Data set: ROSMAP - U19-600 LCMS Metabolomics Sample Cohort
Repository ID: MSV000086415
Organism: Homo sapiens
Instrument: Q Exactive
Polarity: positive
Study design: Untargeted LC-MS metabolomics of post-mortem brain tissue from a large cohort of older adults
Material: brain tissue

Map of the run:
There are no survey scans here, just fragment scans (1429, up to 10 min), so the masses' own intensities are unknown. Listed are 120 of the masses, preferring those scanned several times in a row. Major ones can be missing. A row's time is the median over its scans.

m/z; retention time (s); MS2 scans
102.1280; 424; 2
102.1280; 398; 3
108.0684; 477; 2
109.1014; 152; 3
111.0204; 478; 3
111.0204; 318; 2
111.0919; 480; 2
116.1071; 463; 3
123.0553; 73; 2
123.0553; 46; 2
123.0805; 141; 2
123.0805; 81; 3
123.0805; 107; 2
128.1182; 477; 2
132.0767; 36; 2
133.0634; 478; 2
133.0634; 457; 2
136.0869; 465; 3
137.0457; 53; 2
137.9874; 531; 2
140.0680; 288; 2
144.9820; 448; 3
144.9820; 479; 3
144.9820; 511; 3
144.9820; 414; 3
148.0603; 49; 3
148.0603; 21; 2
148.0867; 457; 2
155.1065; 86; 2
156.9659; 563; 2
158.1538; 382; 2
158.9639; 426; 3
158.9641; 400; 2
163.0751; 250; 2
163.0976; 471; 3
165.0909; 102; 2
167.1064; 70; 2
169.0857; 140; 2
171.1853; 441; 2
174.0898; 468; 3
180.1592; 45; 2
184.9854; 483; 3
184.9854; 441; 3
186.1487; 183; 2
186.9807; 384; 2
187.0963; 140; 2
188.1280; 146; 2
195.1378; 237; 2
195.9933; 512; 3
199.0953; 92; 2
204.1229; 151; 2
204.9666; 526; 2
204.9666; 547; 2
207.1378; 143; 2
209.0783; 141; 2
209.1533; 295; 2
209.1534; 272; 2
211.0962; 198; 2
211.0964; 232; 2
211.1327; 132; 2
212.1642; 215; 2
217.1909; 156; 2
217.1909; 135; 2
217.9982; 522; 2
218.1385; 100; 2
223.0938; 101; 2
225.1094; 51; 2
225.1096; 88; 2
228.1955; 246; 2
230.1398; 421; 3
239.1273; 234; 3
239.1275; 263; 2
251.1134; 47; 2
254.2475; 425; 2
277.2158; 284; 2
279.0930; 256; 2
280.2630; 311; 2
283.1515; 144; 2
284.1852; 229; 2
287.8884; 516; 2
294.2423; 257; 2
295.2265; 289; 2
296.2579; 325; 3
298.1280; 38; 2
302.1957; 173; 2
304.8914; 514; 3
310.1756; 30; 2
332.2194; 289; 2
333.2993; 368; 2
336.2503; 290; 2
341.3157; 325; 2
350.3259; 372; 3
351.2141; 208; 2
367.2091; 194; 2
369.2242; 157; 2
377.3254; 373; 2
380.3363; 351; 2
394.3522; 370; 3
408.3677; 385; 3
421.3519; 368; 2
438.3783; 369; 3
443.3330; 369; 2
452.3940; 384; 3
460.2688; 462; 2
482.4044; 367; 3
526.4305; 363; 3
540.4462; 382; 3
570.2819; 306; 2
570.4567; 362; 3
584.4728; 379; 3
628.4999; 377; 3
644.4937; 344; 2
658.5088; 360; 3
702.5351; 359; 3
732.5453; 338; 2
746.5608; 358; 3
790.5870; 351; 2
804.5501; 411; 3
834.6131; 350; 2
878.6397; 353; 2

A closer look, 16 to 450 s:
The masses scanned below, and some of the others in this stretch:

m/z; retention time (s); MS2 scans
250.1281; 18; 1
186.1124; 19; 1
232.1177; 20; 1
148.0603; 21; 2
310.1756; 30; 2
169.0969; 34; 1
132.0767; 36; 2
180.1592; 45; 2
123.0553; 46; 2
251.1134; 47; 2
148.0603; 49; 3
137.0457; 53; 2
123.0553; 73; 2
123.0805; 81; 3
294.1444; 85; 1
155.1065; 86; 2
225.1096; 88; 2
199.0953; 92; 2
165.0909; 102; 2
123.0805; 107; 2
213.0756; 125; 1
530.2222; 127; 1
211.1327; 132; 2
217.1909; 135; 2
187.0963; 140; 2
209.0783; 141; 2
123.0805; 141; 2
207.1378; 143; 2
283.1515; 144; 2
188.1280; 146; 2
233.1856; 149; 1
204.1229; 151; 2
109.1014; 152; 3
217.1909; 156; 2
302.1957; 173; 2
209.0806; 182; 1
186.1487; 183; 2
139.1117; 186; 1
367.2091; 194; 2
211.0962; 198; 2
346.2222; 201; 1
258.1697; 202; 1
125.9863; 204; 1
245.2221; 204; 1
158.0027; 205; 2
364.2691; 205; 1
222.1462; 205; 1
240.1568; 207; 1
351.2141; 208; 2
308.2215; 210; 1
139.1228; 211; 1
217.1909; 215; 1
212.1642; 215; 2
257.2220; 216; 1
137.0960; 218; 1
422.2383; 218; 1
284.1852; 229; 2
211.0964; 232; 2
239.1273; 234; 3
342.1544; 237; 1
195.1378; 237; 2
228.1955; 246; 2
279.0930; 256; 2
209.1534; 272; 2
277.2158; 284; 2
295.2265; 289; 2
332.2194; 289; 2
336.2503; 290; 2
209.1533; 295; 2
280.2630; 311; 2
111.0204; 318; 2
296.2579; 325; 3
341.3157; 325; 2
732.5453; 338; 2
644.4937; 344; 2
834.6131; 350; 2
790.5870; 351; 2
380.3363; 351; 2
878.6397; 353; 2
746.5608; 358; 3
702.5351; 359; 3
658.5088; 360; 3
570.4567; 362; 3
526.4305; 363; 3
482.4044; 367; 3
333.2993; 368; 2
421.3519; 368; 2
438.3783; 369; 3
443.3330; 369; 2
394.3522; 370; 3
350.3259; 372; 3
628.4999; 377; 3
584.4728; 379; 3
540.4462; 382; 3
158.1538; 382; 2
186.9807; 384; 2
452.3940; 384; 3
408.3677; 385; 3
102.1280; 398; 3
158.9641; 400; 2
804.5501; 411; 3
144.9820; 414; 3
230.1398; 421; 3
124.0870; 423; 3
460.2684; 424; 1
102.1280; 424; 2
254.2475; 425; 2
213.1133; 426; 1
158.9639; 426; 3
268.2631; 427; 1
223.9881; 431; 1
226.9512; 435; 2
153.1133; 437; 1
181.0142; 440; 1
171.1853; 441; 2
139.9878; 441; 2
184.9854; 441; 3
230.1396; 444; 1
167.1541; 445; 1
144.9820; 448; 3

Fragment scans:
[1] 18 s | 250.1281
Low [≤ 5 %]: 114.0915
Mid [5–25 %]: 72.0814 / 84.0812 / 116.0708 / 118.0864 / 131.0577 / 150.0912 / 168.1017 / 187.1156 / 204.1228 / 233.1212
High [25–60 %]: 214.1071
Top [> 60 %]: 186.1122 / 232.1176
C10H20NO6+; most likely C10H19NO6 as [M+H]+. No structure assigned. (p = 0.99). Likely class: Carboxylic acids and derivatives.
Candidates for C10H19NO6 [M+H]+, with the chance of each:
  CC(C)C(NCC1(O)OCC(O)C1O)C(=O)O (in silico) 0.14
  CC(C)C(NCC(=O)C(O)C(O)CO)C(=O)O 0.13
  O=C(O)CCCCNCC1(O)OCC(O)C1O 0.04
  other 0.69
Peak formulas, by exact mass:
  232.1176: C10H18NO5+ (loss of H2O)
  214.1071: C10H16NO4+ (loss of 2 H2O)
  204.1228: C9H18NO4+ (loss of CH2O2)
  186.1122: C9H16NO3+ (loss of CH2O2 + H2O)
  168.1017: C9H14NO2+
  150.0912: C9H12NO+
  118.0864: C5H12NO2+ (loss of C5H8O4)
  116.0708: C5H10NO2+ (loss of C5H10O4)
  114.0915: C6H12NO+ (loss of C4H8O5)
  84.0812: C5H10N+ (loss of C5H10O6)
  72.0814: C4H10N+ (loss of C6H10O6)

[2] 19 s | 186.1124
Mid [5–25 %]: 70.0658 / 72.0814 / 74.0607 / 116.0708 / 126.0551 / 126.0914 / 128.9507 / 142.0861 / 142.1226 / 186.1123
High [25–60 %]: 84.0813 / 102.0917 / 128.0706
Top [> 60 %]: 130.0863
Ion formula C9H16NO3+; adduct and structure open. (p = 1.00).
Peak formulas, by exact mass:
  186.1123: C9H16NO3+ precursor
  142.1226: C8H16NO+ (loss of CO2)
  142.0861: C7H12NO2+ (loss of C2H4O)
  130.0863: C6H12NO2+ (loss of C3H4O)
  128.0706: C6H10NO2+ (loss of C3H6O)
  126.0914: C7H12NO+ (loss of C2H4O2)
  126.0551: C6H8NO2+ (loss of C3H8O)
  116.0708: C5H10NO2+ (loss of C4H6O)
  102.0917: C5H12NO+ (loss of C4H4O2)
  84.0813: C5H10N+ (loss of C4H6O3)
  74.0607: C3H8NO+ (loss of C6H8O2)
  72.0814: C4H10N+ (loss of C5H6O3)
  70.0658: C4H8N+ (loss of C5H8O3)

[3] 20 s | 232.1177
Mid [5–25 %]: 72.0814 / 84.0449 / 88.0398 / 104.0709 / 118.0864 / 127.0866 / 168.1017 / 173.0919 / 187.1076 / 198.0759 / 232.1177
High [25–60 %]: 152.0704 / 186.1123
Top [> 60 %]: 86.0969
Appears at about the same time as scan 1, and together they fit one molecule, C10H19NO6, as [M+H]+ there and [M+H-H2O]+ here. The ion is then C10H18NO5+.
Peak formulas, by exact mass:
  232.1177: C10H18NO5+ precursor
  198.0759: C9H12NO4+
  186.1123: C9H16NO3+ (loss of CH2O2)
  168.1017: C9H14NO2+ (loss of CH2O2 + H2O)
  152.0704: C8H10NO2+
  118.0864: C5H12NO2+ (loss of C5H6O3)
  104.0709: C4H10NO2+ (loss of C6H8O3)
  88.0398: C3H6NO2+ (loss of C7H12O3)
  86.0969: C5H12N+ (loss of C5H6O5)
  84.0449: C4H6NO+ (loss of C6H12O4)
  72.0814: C4H10N+ (loss of C6H8O5)

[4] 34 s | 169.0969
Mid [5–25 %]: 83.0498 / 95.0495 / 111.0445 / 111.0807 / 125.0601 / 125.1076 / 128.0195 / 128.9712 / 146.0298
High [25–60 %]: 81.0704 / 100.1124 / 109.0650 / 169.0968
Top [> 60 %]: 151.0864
Ion formula C8H13N2O2+; adduct and structure open. (p = 0.98).
Peak formulas, by exact mass:
  169.0968: C8H13N2O2+ precursor
  151.0864: C8H11N2O+ (loss of H2O)
  125.1076: C7H13N2+ (loss of CO2)
  125.0601: C7H9O2+ (loss of CH4N2)
  111.0807: C7H11O+ (loss of CH2N2O)
  111.0445: C6H7O2+ (loss of C2H6N2)
  109.0650: C7H9O+ (loss of CH4N2O)
  95.0495: C6H7O+ (loss of C2H6N2O)
  83.0498: C5H7O+ (loss of C3H6N2O)
  81.0704: C6H9+ (loss of C2H4N2O2)

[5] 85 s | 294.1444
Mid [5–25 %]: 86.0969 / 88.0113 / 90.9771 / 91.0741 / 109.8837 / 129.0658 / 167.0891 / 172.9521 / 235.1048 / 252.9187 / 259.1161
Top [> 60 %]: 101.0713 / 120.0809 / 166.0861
C14H20N3O4+; most likely C14H19N3O4 as [M+H]+. No structure assigned. (p = 0.97).
Peak formulas, by exact mass:
  166.0861: C9H12NO2+ (loss of C5H8N2O2)
  129.0658: C5H9N2O2+ (loss of C9H11NO2)
  120.0809: C8H10N+ (loss of C6H10N2O4)
  101.0713: C4H9N2O+ (loss of C10H11NO3)
  86.0969: C5H12N+

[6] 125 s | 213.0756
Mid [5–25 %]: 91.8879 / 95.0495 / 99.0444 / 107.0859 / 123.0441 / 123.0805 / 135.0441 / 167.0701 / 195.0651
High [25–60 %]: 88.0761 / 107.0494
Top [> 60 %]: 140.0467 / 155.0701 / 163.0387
C10H13O5+; most likely C10H12O5 as [M+H]+. No structure assigned. (p = 0.96).
Candidates for C10H12O5 [M+H]+, with the chance of each:
  Danielone, COc1cc(C(=O)CO)cc(OC)c1O 0.52
  2-hydroxy-1-(3-hydroxy-2,4-dimethoxyphenyl)ethanone, COc1ccc(C(=O)CO)c(OC)c1O 0.03
  other 0.45
Peak formulas, by exact mass:
  195.0651: C10H11O4+ (loss of H2O)
  167.0701: C9H11O3+ (loss of CH2O2)
  163.0387: C9H7O3+
  155.0701: C8H11O3+ (loss of C2H2O2)
  140.0467: C7H8O3+•
  135.0441: C8H7O2+ (loss of C2H6O3)
  123.0805: C8H11O+ (loss of C2H2O4)
  123.0441: C7H7O2+ (loss of C3H6O3)
  107.0859: C8H11+ (loss of C2H2O5)
  107.0494: C7H7O+ (loss of C3H6O4)
  99.0444: C5H7O2+ (loss of C5H6O3)
  95.0495: C6H7O+ (loss of C4H6O4)

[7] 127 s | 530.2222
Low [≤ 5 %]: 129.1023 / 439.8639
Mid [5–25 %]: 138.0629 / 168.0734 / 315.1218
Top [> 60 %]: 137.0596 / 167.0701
C24H36NO12+; most likely C24H32O12 as [M+NH4]+. No structure assigned. (p = 0.99).
Peak formulas, by exact mass:
  167.0701: C9H11O3+
  137.0596: C8H9O2+

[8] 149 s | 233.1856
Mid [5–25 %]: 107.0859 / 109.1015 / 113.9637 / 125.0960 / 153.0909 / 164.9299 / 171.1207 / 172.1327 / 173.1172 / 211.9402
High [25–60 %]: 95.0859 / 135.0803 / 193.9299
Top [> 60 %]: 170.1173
Ion formula C11H25N2O3+; adduct and structure open. This ion alone may not settle the call. (p = 0.91).
Peak formulas, by exact mass:
  173.1172: C9H17O3+ (loss of C2H8N2)
  172.1327: C9H18NO2+ (loss of C2H7NO)
  170.1173: C9H16NO2+
  125.0960: C8H13O+
  109.1015: C8H13+
  107.0859: C8H11+
  95.0859: C7H11+

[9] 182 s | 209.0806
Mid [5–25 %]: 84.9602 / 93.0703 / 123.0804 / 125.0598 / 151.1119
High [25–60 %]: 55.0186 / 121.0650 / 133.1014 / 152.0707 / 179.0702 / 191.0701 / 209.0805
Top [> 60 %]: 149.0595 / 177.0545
Ion formula C11H13O4+; adduct and structure open. (p = 1.00).
Peak formulas, by exact mass:
  209.0805: C11H13O4+ precursor
  191.0701: C11H11O3+ (loss of H2O)
  179.0702: C10H11O3+ (loss of CH2O)
  177.0545: C10H9O3+ (loss of CH4O)
  149.0595: C9H9O2+ (loss of C2H4O2)
  125.0598: C7H9O2+ (loss of C4H4O2)
  123.0804: C8H11O+ (loss of C3H2O3)
  121.0650: C8H9O+ (loss of C3H4O3)
  93.0703: C7H9+ (loss of C4H4O4)
  55.0186: C3H3O+ (loss of C8H10O3)

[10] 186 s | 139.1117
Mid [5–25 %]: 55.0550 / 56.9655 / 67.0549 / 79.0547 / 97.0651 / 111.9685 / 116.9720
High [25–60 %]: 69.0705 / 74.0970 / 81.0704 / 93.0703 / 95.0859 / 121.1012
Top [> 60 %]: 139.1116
Ion formula C9H15O+; adduct and structure open. (p = 1.00).
Candidates, with the chance of each:
  Trans,cis-2,6-Nonadienal, CCC=CCCC=CC=O as [M+H]+ 0.05
  4-Hydroxynonenal, CCCCCC(O)C=CC=O as [M+H-H2O]+ 0.05
  2-prop-2-enylcyclohexan-1-one, C=CCC1CCCCC1=O as [M+H]+ 0.03
  other 0.87
Peak formulas, by exact mass:
  139.1116: C9H15O+ precursor
  121.1012: C9H13+ (loss of H2O)
  97.0651: C6H9O+ (loss of C3H6)
  95.0859: C7H11+ (loss of C2H4O)
  93.0703: C7H9+ (loss of C2H6O)
  81.0704: C6H9+ (loss of C3H6O)
  79.0547: C6H7+ (loss of C3H8O)
  69.0705: C5H9+ (loss of C4H6O)
  67.0549: C5H7+ (loss of C4H8O)
  55.0550: C4H7+ (loss of C5H8O)

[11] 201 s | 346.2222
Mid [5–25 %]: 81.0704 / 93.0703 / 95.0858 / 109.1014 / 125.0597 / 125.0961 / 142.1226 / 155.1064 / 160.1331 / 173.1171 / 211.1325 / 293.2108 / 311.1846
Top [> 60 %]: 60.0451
C17H32NO6+; most likely C17H31NO6 as [M+H]+. No structure assigned. A better scan would help confirm this. (p = 0.74).
Candidates, with the chance of each:
  O=C(O)CCCCCCCCCCCCC(=O)NC(CO)C(=O)O as [M+H]+ 0.23
  Cyclohexane-1,2-dicarboxylic mono carboxyisooctyl ester, CC(CCCOC(=O)C1CCCCC1C(=O)O)CCCC(=O)O as [M+NH4]+ 0.03
  other 0.74
Peak formulas, by exact mass:
  211.1325: C12H19O3+ (loss of C5H13NO3)
  173.1171: C9H17O3+ (loss of C8H15NO3)
  160.1331: C8H18NO2+ (loss of C9H14O4)
  155.1064: C9H15O2+ (loss of C8H17NO4)
  142.1226: C8H16NO+
  125.0961: C8H13O+
  125.0597: C7H9O2+
  109.1014: C8H13+
  95.0858: C7H11+
  93.0703: C7H9+
  81.0704: C6H9+
  60.0451: C2H6NO+

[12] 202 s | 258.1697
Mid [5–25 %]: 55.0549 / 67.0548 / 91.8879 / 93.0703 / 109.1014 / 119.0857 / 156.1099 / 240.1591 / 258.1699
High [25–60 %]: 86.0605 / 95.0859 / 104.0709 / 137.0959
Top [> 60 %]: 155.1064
C13H24NO4+; most likely C13H23NO4 as [M+H]+. No structure assigned. (p = 0.86).
Peak formulas, by exact mass:
  258.1699: C13H24NO4+ precursor
  240.1591: C13H22NO3+ (loss of H2O)
  155.1064: C9H15O2+ (loss of C4H9NO2)
  137.0959: C9H13O+ (loss of C4H11NO3)
  119.0857: C9H11+
  109.1014: C8H13+ (loss of C5H11NO4)
  104.0709: C4H10NO2+ (loss of C9H14O2)
  95.0859: C7H11+ (loss of C6H13NO4)
  93.0703: C7H9+ (loss of C6H15NO4)
  86.0605: C4H8NO+ (loss of C9H16O3)
  67.0548: C5H7+ (loss of C8H17NO4)
  55.0549: C4H7+

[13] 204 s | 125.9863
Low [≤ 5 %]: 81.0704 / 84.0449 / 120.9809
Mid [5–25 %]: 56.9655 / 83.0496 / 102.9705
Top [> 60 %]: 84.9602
Likely calcium adduct ion: CaC3H4NO2+. (p = 0.65)

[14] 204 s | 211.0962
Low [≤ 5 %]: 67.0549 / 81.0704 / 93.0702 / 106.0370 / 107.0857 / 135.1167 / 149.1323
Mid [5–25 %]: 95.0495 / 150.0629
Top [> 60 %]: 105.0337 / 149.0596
[M+H]+ of C11H14O4, probably 2-(2-Hydroxyethoxy)ethyl benzoate, O=C(OCCOCCO)c1ccccc1. (p = 0.74). Likely class: Benzene and substituted derivatives.
Candidates for C11H14O4 [M+H]+, with the chance of each:
  2-(2-Hydroxyethoxy)ethyl benzoate, O=C(OCCOCCO)c1ccccc1 0.74
  other 0.26
Peak formulas, by exact mass:
  149.0596: C9H9O2+ (loss of C2H6O2)
  105.0337: C7H5O+ benzoyl
  95.0495: C6H7O+ (loss of C5H8O3)
  93.0702: C7H9+ (loss of C4H6O4)

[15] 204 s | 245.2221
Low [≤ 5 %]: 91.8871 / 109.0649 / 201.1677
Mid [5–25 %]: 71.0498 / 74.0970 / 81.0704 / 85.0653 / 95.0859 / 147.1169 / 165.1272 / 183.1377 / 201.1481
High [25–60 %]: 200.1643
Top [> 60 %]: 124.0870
Neutral losses: C2H7N to 200.1643. By mass alone: 85.0653 C5H9O+.

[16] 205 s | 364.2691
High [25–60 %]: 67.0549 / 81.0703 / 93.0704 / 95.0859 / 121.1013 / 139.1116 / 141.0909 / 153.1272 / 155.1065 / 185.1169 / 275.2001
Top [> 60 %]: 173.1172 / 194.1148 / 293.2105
A weak lead: FA 18:1;O4, C18H34O6, [M+NH4]+. (p = 0.51).
Peak formulas, by exact mass:
  275.2001: C18H27O2+
  185.1169: C10H17O3+
  173.1172: C9H17O3+ (loss of C9H21NO3)
  155.1065: C9H15O2+
  153.1272: C10H17O+
  141.0909: C8H13O2+
  139.1116: C9H15O+
  121.1013: C9H13+
  95.0859: C7H11+
  93.0704: C7H9+
  81.0703: C6H9+
  67.0549: C5H7+

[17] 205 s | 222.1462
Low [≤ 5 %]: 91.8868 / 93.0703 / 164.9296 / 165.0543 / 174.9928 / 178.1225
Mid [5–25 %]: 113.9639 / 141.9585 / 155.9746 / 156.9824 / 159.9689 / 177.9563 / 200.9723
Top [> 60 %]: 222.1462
Ion formula C11H21NNaO2+; adduct and structure open. This ion alone may not settle the call.

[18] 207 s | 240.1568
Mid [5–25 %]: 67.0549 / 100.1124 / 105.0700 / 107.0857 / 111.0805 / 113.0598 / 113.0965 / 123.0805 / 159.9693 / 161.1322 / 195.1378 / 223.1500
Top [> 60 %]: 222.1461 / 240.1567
Neutral losses: H2O to 222.1461. By mass alone: 113.0965 C7H13O+, 100.1124 C6H14N+. Ranked ion formulas (unconfirmed): C11H23NNaO3+ 0.11.

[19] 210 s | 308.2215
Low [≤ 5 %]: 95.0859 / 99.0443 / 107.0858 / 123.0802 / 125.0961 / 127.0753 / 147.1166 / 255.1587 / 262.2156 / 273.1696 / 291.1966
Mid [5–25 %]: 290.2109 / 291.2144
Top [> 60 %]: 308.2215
Ion formula C18H30NO3+; adduct and structure open.

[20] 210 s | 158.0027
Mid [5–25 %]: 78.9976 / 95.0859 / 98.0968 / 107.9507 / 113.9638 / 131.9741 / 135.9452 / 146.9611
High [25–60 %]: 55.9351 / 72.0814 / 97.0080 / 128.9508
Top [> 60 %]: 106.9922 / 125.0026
Unknown.

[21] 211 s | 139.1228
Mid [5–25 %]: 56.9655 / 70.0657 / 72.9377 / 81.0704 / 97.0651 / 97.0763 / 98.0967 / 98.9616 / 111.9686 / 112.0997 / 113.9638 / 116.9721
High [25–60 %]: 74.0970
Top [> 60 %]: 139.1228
Ion formula C8H15N2+; adduct and structure open. A better scan would help confirm this. (p = 0.97).
Peak formulas, by exact mass:
  139.1228: C8H15N2+ precursor
  98.0967: C6H12N+ (loss of C2H3N)
  97.0763: C5H9N2+ (loss of C3H6)
  81.0704: C6H9+ (loss of C2H6N2)
  74.0970: C4H12N+ (loss of C4H3N)
  70.0657: C4H8N+ (loss of C4H7N)

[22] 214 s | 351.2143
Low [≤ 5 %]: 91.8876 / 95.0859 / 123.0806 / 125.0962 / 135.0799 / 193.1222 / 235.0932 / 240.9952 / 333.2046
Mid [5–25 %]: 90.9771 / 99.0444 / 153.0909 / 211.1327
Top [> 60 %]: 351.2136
Tentative composition C18H32NaO5+. This ion alone may not settle the call. (p = 0.72).
Peak formulas, by exact mass:
  351.2136: C18H32NaO5+ precursor
  333.2046: C18H30NaO4+ (loss of H2O)
  211.1327: C12H19O3+ (loss of C6H13NaO2)
  193.1222: C12H17O2+
  153.0909: C9H13O2+ (loss of C9H19NaO3)
  135.0799: C9H11O+
  125.0962: C8H13O+
  123.0806: C8H11O+
  99.0444: C5H7O2+
  95.0859: C7H11+

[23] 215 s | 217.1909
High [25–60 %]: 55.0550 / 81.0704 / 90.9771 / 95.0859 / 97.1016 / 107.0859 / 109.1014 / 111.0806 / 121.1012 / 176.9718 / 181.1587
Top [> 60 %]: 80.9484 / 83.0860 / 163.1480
Tentative composition C11H25N2O2+. This ion alone may not settle the call. (p = 0.80).
Peak formulas, by exact mass:
  121.1012: C9H13+
  111.0806: C7H11O+
  109.1014: C8H13+
  107.0859: C8H11+
  97.1016: C7H13+ (loss of C4H12N2O2)
  95.0859: C7H11+
  83.0860: C6H11+ (loss of C5H14N2O2)
  81.0704: C6H9+
  55.0550: C4H7+ (loss of C7H18N2O2)

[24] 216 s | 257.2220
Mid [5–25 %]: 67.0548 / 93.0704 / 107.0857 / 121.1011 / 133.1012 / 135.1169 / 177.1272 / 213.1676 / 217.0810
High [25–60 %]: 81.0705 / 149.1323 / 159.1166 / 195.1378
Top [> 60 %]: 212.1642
Tentative composition C14H29N2O2+. This ion alone may not settle the call. (p = 0.80).
Peak formulas, by exact mass:
  212.1642: C12H22NO2+ (loss of C2H7N)
  149.1323: C11H17+
  135.1169: C10H15+
  133.1012: C10H13+
  121.1011: C9H13+
  107.0857: C8H11+
  93.0704: C7H9+
  81.0705: C6H9+ (loss of C8H20N2O2)
  67.0548: C5H7+ (loss of C9H22N2O2)

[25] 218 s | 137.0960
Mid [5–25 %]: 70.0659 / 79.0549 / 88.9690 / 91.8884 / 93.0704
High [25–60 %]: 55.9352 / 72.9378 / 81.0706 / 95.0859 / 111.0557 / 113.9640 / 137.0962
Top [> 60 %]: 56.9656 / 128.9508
Neutral losses: C2H2O to 95.0859. By mass alone: 95.0859 C7H11+, 93.0704 C7H9+.

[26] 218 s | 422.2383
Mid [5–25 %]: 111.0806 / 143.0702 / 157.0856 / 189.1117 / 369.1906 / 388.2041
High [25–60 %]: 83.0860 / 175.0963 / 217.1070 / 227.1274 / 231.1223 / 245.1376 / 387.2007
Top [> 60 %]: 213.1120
Tentative composition C19H36NO9+.
Peak formulas, by exact mass:
  369.1906: C19H29O7+ (loss of 2 H2O + NH3)
  231.1223: C11H19O5+ (loss of C8H17NO4)
  227.1274: C12H19O4+ (loss of C7H17NO5)
  217.1070: C10H17O5+
  213.1120: C11H17O4+
  189.1117: C9H17O4+
  175.0963: C8H15O4+
  157.0856: C8H13O3+
  143.0702: C7H11O3+
  111.0806: C7H11O+
  83.0860: C6H11+

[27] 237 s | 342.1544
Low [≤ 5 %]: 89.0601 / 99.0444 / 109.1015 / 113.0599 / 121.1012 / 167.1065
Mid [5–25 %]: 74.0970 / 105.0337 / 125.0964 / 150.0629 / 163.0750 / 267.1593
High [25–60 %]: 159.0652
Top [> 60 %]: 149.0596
C16H24NO7+; most likely C16H20O7 as [M+NH4]+. No structure assigned. (p = 0.95). Likely class: Benzene and substituted derivatives.
Peak formulas, by exact mass:
  267.1593: C15H23O4+ (loss of CHNO3)
  167.1065: C10H15O2+ (loss of C6H9NO5)
  163.0750: C10H11O2+ (loss of C6H13NO5)
  159.0652: C7H11O4+ (loss of C9H13NO3)
  149.0596: C9H9O2+ (loss of C7H15NO5)
  125.0964: C8H13O+
  121.1012: C9H13+
  105.0337: C7H5O+
  99.0444: C5H7O2+
  89.0601: C4H9O2+

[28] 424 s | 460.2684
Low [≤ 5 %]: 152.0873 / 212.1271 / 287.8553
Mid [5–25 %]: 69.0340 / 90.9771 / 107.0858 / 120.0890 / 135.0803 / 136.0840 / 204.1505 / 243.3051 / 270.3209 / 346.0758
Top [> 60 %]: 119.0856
Tentative composition C26H38NO6+. A better scan would help confirm this. (p = 0.70).
Peak formulas, by exact mass:
  135.0803: C9H11O+
  119.0856: C9H11+
  107.0858: C8H11+
  69.0340: C4H5O+

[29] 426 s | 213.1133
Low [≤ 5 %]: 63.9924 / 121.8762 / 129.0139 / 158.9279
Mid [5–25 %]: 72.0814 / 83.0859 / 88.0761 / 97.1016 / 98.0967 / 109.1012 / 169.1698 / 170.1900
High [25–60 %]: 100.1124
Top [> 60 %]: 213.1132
Tentative composition C12H13N4+. This ion alone may not settle the call.

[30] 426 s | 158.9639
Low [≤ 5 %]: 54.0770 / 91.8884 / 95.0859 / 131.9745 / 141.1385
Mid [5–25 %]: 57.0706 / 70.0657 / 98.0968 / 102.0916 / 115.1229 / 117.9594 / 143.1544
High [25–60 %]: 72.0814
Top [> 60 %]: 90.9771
Reads as salt cluster ion. A better scan would help confirm this. (p = 0.78)

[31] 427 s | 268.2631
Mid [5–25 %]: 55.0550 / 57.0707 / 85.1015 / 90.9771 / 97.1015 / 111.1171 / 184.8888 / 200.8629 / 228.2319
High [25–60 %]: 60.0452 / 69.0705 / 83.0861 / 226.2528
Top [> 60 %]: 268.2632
Tentative composition C17H34NO+. (p = 0.88).
Peak formulas, by exact mass:
  268.2632: C17H34NO+ precursor
  228.2319: C14H30NO+ (loss of C3H4)
  226.2528: C15H32N+ (loss of C2H2O)
  111.1171: C8H15+ (loss of C9H19NO)
  97.1015: C7H13+ (loss of C10H21NO)
  85.1015: C6H13+ (loss of C11H21NO)
  83.0861: C6H11+ (loss of C11H23NO)
  69.0705: C5H9+ (loss of C12H25NO)
  60.0452: C2H6NO+
  57.0707: C4H9+
  55.0550: C4H7+

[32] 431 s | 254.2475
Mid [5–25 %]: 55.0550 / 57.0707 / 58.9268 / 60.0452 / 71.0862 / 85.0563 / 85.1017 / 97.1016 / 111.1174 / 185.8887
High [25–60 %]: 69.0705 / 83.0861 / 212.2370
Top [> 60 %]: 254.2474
C16H32NO+; most likely C16H31NO as [M+H]+. No structure assigned. (p = 0.80).
Peak formulas, by exact mass:
  254.2474: C16H32NO+ precursor
  212.2370: C14H30N+ (loss of C2H2O)
  111.1174: C8H15+ (loss of C8H17NO)
  97.1016: C7H13+ (loss of C9H19NO)
  85.1017: C6H13+ (loss of C10H19NO)
  83.0861: C6H11+ (loss of C10H21NO)
  71.0862: C5H11+ (loss of C11H21NO)
  69.0705: C5H9+ (loss of C11H23NO)
  60.0452: C2H6NO+ (loss of C14H26)
  57.0707: C4H9+ (loss of C12H23NO)
  55.0550: C4H7+ (loss of C12H25NO)

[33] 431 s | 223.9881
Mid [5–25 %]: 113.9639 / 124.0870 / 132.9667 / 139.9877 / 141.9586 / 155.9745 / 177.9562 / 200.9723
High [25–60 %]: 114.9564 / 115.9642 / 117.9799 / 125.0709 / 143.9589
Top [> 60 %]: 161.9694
Reads as inorganic or metal-containing ion. (p = 0.80)

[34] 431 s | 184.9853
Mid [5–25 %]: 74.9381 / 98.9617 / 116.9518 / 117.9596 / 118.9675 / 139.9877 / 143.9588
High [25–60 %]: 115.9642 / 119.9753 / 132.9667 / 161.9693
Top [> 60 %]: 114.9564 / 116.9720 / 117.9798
Reads as inorganic or metal-containing ion. A better scan would help confirm this. (p = 0.78)

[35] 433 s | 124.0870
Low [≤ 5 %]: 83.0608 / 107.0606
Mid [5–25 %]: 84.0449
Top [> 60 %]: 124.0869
Ion formula C6H10N3+; adduct and structure open.

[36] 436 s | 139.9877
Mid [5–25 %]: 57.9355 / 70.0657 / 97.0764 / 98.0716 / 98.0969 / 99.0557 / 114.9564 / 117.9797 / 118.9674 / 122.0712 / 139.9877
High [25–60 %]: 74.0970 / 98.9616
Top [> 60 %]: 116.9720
Reads as inorganic or metal-containing ion. (p = 0.80)

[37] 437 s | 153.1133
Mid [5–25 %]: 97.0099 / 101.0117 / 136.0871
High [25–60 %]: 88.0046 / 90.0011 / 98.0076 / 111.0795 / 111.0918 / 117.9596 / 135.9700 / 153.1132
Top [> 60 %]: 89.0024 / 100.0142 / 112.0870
Tentative composition C7H13N4+. Some main peaks are unassigned, so the spectrum may be mixed.

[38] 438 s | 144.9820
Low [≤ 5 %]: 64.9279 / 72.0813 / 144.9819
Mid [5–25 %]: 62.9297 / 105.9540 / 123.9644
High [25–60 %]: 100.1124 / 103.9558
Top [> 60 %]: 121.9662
Reads as inorganic or metal-containing ion. (p = 0.80)

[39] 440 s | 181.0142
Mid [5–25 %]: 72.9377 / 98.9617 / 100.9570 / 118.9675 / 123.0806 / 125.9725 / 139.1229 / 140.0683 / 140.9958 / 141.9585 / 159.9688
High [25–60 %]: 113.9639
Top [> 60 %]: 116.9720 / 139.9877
Reads as inorganic or metal-containing ion. (p = 0.80)

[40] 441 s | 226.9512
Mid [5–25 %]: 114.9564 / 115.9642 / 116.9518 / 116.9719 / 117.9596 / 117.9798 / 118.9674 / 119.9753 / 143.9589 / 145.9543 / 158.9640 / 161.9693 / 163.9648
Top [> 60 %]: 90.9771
Reads as salt cluster ion. (p = 0.80)

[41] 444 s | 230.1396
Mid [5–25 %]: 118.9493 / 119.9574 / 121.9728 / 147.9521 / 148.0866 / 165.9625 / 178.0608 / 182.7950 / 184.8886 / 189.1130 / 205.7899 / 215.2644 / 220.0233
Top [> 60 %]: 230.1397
Tentative composition C12H16N5+. A better scan would help confirm this.

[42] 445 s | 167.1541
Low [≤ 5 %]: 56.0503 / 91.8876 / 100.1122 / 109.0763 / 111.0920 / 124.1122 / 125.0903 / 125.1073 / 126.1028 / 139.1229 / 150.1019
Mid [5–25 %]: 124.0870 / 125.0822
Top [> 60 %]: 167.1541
Tentative composition C10H19N2+. A better scan would help confirm this.

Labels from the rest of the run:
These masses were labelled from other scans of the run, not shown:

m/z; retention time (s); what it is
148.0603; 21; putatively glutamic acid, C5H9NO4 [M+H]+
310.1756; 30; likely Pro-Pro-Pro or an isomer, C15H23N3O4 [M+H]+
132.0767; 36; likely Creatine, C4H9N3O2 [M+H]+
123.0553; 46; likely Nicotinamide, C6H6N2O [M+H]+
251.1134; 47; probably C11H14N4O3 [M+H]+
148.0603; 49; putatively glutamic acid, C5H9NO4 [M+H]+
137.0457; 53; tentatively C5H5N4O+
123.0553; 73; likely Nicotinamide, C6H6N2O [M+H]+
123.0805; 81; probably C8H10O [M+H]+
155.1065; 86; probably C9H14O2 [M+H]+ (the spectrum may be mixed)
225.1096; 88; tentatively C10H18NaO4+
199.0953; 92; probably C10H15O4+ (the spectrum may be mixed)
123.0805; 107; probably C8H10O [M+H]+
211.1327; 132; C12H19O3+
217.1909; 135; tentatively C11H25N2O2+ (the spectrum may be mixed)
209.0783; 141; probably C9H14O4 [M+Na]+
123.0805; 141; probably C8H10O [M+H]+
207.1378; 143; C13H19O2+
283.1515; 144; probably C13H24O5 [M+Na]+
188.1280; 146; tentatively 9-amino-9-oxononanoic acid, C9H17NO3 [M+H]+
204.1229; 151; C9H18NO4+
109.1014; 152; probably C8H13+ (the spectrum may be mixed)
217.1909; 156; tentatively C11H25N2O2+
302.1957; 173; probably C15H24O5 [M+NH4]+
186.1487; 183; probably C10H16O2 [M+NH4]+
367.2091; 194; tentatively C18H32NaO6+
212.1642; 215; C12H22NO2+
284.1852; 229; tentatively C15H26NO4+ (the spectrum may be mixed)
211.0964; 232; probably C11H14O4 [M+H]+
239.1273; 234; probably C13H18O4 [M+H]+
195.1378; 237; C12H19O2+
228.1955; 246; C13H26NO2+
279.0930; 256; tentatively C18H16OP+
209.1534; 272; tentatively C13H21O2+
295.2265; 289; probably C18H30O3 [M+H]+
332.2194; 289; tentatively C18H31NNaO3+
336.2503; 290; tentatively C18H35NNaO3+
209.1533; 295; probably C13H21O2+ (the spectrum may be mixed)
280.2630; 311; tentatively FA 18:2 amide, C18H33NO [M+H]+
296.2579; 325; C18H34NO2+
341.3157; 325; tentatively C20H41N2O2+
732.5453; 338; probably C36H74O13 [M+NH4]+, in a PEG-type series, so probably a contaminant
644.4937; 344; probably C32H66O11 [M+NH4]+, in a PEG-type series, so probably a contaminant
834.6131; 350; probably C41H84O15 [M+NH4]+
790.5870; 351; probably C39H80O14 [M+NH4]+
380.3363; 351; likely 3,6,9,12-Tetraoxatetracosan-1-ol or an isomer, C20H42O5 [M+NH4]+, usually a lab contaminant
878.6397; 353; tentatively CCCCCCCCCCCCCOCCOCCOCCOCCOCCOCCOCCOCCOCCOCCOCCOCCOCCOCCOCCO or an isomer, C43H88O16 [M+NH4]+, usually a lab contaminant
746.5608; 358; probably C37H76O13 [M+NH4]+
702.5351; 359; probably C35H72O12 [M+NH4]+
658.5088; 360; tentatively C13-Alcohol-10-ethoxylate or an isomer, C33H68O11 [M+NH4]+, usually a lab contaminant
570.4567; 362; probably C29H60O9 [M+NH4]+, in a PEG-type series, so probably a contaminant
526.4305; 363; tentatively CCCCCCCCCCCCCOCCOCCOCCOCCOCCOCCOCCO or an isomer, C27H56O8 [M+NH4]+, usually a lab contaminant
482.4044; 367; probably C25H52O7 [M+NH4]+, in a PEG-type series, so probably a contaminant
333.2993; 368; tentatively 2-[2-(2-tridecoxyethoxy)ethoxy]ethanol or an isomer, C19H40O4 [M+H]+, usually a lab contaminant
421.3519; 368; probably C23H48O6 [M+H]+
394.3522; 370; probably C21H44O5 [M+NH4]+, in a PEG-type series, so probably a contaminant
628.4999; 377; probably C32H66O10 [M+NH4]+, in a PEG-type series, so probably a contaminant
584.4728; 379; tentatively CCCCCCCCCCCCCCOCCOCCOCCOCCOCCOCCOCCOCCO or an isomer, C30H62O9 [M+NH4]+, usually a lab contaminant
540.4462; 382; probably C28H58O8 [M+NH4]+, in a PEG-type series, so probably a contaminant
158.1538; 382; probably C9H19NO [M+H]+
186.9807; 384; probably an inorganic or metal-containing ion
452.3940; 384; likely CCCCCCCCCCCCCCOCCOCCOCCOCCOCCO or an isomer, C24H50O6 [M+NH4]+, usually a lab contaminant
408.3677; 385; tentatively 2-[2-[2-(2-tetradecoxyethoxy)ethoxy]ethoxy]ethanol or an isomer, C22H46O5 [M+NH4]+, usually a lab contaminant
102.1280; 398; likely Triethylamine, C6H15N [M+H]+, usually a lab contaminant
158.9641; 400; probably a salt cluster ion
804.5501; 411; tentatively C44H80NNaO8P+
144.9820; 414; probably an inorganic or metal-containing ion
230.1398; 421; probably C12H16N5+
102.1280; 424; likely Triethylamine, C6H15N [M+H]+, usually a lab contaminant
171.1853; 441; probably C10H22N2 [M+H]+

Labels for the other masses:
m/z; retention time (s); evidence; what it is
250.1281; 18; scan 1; probably C10H19NO6 [M+H]+
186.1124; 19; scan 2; C9H16NO3+
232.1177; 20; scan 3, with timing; probably [M+H-H2O]+ of the molecule that gives 250.1281 (C10H19NO6)
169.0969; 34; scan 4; C8H13N2O2+
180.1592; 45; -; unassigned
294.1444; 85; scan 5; probably C14H19N3O4 [M+H]+
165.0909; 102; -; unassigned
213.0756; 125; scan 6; probably C10H12O5 [M+H]+
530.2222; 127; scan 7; probably C24H32O12 [M+NH4]+
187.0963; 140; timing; probably [M+H]+ of the molecule that gives 209.0783 (C9H14O4)
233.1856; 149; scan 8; probably C11H25N2O3+
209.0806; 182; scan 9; C11H13O4+
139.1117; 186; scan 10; C9H15O+
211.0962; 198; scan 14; likely 2-(2-Hydroxyethoxy)ethyl benzoate, C11H14O4 [M+H]+, usually a lab contaminant
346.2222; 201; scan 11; probably C17H31NO6 [M+H]+
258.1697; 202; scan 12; probably C13H23NO4 [M+H]+
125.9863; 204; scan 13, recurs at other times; probably a calcium adduct ion (perhaps background, or a peak's tail)
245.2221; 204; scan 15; unassigned
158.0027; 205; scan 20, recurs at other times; unassigned (perhaps background, or a peak's tail)
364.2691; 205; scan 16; tentatively FA 18:1;O4, C18H34O6 [M+NH4]+
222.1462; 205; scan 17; probably C11H21NNaO2+
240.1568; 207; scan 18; unassigned
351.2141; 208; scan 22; tentatively C18H32NaO5+
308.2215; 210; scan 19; probably C18H30NO3+
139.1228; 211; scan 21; probably C8H15N2+
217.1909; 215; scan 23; tentatively C11H25N2O2+
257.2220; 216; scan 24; tentatively C14H29N2O2+
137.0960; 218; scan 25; unassigned
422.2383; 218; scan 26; tentatively C19H36NO9+
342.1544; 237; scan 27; probably C16H20O7 [M+NH4]+
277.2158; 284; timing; probably [M+H-H2O]+ of the molecule that gives 295.2265 (C18H30O3)
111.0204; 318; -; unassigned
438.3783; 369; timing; probably [M+NH4]+ of the molecule that gives 421.3519 (C23H48O6)
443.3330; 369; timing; probably [M+Na]+ of the molecule that gives 421.3519 (C23H48O6)
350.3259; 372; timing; probably [M+NH4]+ of the molecule that gives 333.2993 (tentatively 2-[2-(2-tridecoxyethoxy)ethoxy]ethanol or an isomer), usually a lab contaminant
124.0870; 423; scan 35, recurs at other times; probably C6H10N3+ (perhaps background, or a peak's tail)
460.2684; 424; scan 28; tentatively C26H38NO6+
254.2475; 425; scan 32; probably C16H31NO [M+H]+
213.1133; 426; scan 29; tentatively C12H13N4+
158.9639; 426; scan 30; probably a salt cluster ion
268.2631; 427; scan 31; tentatively C17H34NO+
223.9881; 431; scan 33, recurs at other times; probably an inorganic or metal-containing ion (perhaps background, or a peak's tail)
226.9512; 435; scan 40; probably a salt cluster ion
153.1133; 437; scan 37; tentatively C7H13N4+ (the spectrum may be mixed)
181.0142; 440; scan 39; probably an inorganic or metal-containing ion
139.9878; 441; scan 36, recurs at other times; probably an inorganic or metal-containing ion (perhaps background, or a peak's tail)
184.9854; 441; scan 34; probably an inorganic or metal-containing ion
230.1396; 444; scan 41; tentatively C12H16N5+
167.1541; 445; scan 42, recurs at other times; tentatively C10H19N2+ (perhaps background, or a peak's tail)
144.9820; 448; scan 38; probably an inorganic or metal-containing ion

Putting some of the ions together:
- At 18 s, 2 masses probably come from one molecule, C10H19NO6: 250.1281 [M+H]+ and 232.1177 [M+H-H2O]+.
- At 141 s, 2 masses probably come from one molecule, C9H14O4: 209.0783 [M+Na]+ and 187.0963 [M+H]+.
- At 289 s, 2 masses probably come from one molecule, C18H30O3: 295.2265 [M+H]+ and 277.2158 [M+H-H2O]+.
- At 368 s, 2 masses probably come from one molecule, tentatively 2-[2-(2-tridecoxyethoxy)ethoxy]ethanol or an isomer (C19H40O4), usually a lab contaminant: 333.2993 [M+H]+ and 350.3259 [M+NH4]+.
- At 368 s, 3 masses probably come from one molecule, C23H48O6: 421.3519 [M+H]+, 443.3330 [M+Na]+ and 438.3783 [M+NH4]+.